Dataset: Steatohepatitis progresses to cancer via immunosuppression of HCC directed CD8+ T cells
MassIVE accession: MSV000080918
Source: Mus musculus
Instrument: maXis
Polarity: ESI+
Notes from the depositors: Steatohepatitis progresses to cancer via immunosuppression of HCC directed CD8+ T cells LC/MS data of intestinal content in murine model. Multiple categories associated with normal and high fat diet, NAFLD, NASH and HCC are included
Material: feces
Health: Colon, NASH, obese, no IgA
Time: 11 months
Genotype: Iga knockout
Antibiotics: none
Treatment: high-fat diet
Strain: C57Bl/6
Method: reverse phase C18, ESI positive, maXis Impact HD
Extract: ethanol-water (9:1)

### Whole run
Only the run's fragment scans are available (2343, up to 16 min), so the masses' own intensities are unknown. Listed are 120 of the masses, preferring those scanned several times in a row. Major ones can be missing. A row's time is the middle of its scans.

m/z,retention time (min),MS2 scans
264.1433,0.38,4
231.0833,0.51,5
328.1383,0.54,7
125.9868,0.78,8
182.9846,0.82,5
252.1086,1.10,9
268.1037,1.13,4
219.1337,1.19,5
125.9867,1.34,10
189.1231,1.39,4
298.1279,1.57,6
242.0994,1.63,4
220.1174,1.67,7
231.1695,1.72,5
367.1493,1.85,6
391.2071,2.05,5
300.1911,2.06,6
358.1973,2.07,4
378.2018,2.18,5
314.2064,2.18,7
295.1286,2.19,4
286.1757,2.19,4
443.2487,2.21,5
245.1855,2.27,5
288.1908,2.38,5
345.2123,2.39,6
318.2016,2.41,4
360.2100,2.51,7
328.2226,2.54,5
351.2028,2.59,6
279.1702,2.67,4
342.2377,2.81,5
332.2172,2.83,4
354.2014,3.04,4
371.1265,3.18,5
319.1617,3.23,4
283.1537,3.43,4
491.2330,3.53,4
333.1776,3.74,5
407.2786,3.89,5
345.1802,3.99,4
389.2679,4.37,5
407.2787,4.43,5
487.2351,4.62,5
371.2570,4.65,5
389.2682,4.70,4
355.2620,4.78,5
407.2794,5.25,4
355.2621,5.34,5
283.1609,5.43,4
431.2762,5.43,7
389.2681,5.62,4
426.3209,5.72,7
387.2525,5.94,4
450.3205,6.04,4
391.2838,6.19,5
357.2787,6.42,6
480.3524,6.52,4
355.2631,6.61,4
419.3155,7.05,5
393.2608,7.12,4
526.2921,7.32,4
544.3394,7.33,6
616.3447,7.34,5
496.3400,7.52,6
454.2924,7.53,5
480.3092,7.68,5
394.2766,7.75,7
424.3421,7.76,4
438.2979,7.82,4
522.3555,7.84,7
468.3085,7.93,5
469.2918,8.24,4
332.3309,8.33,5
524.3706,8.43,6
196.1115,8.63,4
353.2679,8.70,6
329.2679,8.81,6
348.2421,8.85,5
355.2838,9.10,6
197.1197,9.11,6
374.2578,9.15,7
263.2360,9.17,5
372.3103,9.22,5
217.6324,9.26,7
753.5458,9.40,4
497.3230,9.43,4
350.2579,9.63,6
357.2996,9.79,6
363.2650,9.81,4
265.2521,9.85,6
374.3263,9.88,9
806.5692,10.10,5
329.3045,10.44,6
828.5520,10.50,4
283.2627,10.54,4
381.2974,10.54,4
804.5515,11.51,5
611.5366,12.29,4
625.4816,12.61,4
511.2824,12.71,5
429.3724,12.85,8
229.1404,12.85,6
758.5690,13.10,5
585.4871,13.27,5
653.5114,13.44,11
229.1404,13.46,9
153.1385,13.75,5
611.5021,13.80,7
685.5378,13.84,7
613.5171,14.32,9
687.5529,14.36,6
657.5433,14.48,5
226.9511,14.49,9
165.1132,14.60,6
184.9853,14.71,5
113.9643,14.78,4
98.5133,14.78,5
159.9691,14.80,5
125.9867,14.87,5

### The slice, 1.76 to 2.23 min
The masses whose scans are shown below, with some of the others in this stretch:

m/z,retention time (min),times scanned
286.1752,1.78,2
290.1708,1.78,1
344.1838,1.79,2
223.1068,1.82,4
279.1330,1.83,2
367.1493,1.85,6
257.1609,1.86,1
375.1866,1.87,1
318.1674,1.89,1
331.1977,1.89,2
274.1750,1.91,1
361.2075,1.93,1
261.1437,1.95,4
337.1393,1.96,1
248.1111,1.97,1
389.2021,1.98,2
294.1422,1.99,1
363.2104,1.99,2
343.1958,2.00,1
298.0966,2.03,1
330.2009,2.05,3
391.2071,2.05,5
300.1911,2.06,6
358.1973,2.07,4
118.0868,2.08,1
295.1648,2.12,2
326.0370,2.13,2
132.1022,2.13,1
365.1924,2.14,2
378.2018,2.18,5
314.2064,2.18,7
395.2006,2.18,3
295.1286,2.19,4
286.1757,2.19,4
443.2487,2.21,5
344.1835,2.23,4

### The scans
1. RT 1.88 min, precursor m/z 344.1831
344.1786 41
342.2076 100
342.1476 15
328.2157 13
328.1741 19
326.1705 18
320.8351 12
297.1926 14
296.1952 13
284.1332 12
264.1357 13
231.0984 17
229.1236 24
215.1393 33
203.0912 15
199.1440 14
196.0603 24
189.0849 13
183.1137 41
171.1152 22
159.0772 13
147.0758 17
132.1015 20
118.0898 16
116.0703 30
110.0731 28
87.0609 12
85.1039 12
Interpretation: Best ion formula, uncertain: C18H27NNaO4+. A better scan would help confirm this.

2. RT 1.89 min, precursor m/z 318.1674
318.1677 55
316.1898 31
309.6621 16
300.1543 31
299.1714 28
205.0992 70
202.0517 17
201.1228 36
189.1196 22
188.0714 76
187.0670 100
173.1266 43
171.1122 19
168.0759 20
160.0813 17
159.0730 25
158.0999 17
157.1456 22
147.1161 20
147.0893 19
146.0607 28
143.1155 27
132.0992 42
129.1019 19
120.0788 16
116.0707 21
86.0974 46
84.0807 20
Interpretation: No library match. No confident formula. Fragments with one fitting formula: 116.0707 C5H10NO2+, 84.0807 C5H10N+. Often a marker: 84.0807 (lysine or pipecolate immonium); isomers are possible.

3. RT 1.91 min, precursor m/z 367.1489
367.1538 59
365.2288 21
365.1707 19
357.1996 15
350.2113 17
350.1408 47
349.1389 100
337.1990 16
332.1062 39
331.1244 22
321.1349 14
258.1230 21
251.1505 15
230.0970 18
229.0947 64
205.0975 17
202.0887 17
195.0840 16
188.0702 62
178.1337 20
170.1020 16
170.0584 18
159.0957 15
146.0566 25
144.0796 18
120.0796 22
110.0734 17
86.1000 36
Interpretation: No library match. No confident formula. Neutral losses: H2O to 349.1389, C6H10O5 to 205.0975.

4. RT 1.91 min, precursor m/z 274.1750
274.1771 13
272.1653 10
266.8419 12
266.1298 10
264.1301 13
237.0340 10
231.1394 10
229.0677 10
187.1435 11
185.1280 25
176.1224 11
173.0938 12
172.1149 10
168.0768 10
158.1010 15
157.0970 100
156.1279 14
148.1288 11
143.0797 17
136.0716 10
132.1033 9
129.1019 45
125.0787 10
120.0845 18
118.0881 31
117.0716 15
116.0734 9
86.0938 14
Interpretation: Best ion formula, uncertain: C12H24N3O4+. A better scan would help confirm this.

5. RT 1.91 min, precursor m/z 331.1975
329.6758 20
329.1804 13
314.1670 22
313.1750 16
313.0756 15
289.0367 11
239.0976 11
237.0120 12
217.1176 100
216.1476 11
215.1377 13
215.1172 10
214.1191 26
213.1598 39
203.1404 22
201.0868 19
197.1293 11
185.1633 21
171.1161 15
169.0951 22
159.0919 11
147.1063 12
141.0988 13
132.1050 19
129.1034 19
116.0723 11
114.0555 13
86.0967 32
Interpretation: C14H27N4O5+; most likely C14H26N4O5 as [M+H]+. No structure assigned. A better scan would help confirm this.
Annotated peaks: 217.1176: C9H17N2O4+ | 215.1172: C13H15N2O+ | 214.1191: C9H16N3O3+ | 213.1598: C11H21N2O2+ | 201.0868: C8H13N2O4+ | 197.1293: C10H17N2O2+ | 159.0919: C10H11N2+ | 114.0555: C5H8NO2+ | 86.0967: C5H12N+

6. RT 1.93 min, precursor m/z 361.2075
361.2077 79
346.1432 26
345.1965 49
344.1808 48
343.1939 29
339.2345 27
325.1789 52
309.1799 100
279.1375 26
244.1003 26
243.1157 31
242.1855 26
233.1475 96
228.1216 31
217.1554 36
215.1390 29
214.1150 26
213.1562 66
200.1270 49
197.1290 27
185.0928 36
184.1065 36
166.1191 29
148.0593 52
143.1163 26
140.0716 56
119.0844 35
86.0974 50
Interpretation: Best ion formula, uncertain: C15H29N4O6+. A better scan would help confirm this.

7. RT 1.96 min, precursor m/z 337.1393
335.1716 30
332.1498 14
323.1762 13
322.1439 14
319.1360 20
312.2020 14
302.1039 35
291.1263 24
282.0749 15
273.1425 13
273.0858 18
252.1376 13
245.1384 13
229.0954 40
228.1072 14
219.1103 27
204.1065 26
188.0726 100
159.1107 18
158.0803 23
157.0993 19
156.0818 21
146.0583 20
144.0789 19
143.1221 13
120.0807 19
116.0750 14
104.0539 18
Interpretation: Best ion formula, uncertain: C16H21N2O6+. A better scan would help confirm this.

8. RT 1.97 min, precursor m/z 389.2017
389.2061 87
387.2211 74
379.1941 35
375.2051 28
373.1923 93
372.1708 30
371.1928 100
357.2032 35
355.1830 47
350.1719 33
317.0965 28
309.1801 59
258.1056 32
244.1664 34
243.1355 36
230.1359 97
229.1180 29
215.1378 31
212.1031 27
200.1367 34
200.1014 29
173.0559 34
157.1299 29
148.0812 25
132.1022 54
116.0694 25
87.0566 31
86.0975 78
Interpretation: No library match. No confident formula. Neutral losses: H2O to 371.1928. Fragments with one fitting formula: 173.0559 C6H9N2O4+, 132.1022 C6H14NO2+.

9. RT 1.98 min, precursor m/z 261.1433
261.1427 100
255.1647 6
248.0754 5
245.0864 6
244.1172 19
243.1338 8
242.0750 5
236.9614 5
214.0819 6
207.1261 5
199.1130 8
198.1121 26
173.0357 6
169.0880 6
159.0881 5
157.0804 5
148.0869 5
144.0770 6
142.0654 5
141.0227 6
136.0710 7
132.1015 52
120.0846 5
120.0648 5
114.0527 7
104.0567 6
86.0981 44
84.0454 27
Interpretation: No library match. No confident formula. Neutral losses: NH3 to 244.1172, H2O to 243.1338, C5H7NO3 to 132.1015. Fragments with one fitting formula: 148.0869 C8H10N3+, 142.0654 C10H8N+.

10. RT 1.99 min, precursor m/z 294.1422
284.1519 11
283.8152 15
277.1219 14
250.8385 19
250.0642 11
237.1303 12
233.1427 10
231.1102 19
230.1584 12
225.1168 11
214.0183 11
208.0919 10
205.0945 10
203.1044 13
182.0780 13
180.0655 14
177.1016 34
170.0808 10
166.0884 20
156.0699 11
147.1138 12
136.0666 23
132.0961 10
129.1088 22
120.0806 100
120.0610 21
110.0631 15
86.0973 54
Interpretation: C12H21N3NaO4+; most likely C12H21N3O4 as [M+Na]+. No structure assigned. Another ion of the same compound would help confirm this.
Annotated peaks: 231.1102: C11H16N2NaO2+ (loss of CH5NO2) | 205.0945: C9H14N2NaO2+ (loss of C3H7NO2) | 203.1044: C11H16NaO2+ (loss of CH5N3O2) | 182.0780: C7H13NNaO3+ | 180.0655: C9H10NO3+ | 177.1016: C10H13N2O+ | 170.0808: C8H12NO3+ | 120.0806: C8H10N+ | 86.0973: C5H12N+

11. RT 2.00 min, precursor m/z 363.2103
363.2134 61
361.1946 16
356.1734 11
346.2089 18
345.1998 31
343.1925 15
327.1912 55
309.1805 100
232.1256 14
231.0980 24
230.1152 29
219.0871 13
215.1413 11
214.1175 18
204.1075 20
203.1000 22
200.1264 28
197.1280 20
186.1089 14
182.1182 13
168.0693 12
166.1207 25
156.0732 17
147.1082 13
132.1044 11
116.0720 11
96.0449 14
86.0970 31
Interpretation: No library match. No confident formula. Neutral losses: H2O to 345.1998. Fragments with one fitting formula: 96.0449 C5H6NO+, 86.0970 C5H12N+. Often a marker: 86.0970 (leucine or isoleucine immonium); isomers are possible.

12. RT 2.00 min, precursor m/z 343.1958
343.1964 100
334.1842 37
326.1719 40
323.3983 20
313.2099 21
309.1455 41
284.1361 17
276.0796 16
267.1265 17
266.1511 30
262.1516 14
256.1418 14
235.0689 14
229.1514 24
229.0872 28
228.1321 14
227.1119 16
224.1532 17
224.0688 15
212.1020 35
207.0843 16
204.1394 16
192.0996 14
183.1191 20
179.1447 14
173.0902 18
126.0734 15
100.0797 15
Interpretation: Best ion formula, uncertain: C15H27N4O5+. A better scan would help confirm this.

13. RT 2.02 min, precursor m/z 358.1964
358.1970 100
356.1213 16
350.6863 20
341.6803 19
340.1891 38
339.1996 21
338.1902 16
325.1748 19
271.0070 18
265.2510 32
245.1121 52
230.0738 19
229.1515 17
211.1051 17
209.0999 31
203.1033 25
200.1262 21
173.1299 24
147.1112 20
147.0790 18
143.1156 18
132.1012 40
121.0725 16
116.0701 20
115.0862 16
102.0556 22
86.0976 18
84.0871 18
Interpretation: Best ion formula, uncertain: C16H28N3O6+.

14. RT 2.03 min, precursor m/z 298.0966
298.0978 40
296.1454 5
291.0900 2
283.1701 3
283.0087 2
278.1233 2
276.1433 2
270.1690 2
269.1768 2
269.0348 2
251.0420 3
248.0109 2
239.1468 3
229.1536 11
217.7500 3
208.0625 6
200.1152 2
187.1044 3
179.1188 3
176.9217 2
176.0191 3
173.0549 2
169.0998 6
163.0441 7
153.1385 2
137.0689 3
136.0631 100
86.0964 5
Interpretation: C11H16N5O3S+; most likely C11H15N5O3S as [M+H]+. No structure assigned.
Chance of each structure for C11H15N5O3S [M+H]+: 5'-methylthioadenosine, CSCC1OC(n2cnc3c(N)ncnc32)C(O)C1O 26% | CC1(n2cnc3c(N)ncnc32)OC(CO)C(O)C1S 6% | CSC1C(O)C(CO)OC1n1cnc2c(N)ncnc21 6% | CC(O)C1OC(n2cnc3c(N)ncnc32)C(S)C1O 4% | not listed 58%
Annotated peaks: 298.0978: C11H16N5O3S+ precursor | 136.0631: C7H8N2O+• | 86.0964: C5H12N+

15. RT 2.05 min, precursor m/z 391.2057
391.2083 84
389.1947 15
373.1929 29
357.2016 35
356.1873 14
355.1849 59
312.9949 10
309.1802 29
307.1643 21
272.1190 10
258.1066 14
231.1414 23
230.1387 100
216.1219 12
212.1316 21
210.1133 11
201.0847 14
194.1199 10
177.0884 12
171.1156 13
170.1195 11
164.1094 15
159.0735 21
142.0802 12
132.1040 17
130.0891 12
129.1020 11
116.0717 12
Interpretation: Best ion formula, uncertain: C17H31N2O8+. A better scan would help confirm this.

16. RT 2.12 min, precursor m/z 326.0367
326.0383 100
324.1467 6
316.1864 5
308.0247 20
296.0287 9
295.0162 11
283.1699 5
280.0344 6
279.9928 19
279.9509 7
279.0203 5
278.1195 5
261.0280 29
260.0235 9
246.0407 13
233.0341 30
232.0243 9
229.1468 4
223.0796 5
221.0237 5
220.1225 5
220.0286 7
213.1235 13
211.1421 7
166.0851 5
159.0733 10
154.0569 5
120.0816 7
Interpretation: Best ion formula, uncertain: C11H12N5O3S2+. A better scan would help confirm this.

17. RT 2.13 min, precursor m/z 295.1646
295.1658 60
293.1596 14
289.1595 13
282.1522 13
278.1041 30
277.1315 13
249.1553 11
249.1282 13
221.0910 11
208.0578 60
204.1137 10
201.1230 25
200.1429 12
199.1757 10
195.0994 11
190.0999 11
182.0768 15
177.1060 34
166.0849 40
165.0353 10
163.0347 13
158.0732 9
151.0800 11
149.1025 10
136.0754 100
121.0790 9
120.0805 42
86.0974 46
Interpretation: C15H23N2O4+; most likely C15H22N2O4 as [M+H]+. No structure assigned.

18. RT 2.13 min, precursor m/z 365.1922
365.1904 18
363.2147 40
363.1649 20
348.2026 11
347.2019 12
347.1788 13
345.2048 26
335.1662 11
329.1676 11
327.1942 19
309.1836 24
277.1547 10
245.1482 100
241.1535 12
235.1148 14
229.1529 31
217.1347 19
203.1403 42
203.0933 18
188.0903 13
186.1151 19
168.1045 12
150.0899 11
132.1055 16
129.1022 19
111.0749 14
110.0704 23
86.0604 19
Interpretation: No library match. No confident formula. Neutral losses: C6H10O5 to 203.1403. Fragments with one fitting formula: 129.1022 C6H13N2O+, 86.0604 C4H8NO+.

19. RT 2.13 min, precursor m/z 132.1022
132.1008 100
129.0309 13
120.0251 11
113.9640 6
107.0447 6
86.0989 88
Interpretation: Best ion formula, uncertain: C6H14NO2+. A better scan would help confirm this.

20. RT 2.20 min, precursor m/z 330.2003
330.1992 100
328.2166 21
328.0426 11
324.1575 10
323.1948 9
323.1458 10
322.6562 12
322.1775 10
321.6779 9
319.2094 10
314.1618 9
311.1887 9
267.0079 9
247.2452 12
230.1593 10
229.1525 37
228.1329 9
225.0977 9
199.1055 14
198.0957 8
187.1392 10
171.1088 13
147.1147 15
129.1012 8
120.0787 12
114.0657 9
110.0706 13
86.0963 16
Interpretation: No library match. No confident formula. Fragments with one fitting formula: 114.0657 C4H8N3O+, 110.0706 C5H8N3+, 86.0963 C5H12N+. Often a marker: 110.0706 (histidine immonium), 86.0963 (leucine or isoleucine immonium); isomers are possible.

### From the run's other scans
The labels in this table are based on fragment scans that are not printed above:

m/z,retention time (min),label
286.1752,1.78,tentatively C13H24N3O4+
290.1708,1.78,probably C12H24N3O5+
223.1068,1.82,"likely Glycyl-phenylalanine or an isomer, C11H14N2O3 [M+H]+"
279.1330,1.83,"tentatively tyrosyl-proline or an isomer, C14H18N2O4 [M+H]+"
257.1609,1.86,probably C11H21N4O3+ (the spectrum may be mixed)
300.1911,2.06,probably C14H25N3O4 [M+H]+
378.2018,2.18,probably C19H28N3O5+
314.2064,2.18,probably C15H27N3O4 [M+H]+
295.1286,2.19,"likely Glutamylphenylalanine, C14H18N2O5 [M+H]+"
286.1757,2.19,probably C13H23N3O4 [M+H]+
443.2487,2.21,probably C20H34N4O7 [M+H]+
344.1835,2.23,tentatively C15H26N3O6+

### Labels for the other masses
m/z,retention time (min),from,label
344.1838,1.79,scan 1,tentatively C18H27NNaO4+
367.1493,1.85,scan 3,unlabelled
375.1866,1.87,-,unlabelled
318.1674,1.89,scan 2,unlabelled
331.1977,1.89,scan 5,probably C14H26N4O5 [M+H]+
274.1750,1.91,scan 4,tentatively C12H24N3O4+
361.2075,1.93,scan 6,tentatively C15H29N4O6+
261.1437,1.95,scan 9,unlabelled
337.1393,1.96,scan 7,tentatively C16H21N2O6+
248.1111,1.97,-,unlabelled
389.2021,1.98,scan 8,unlabelled
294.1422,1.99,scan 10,probably C12H21N3O4 [M+Na]+
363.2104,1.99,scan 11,unlabelled
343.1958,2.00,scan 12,tentatively C15H27N4O5+
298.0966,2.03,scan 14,probably C11H15N5O3S [M+H]+
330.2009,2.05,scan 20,unlabelled
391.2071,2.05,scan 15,tentatively C17H31N2O8+
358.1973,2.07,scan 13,tentatively C16H28N3O6+
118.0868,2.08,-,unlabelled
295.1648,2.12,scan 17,probably C15H22N2O4 [M+H]+
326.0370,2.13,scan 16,tentatively C11H12N5O3S2+
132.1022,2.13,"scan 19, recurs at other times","tentatively C6H14NO2+ (perhaps background, or a peak's tail)"
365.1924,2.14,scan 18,unlabelled
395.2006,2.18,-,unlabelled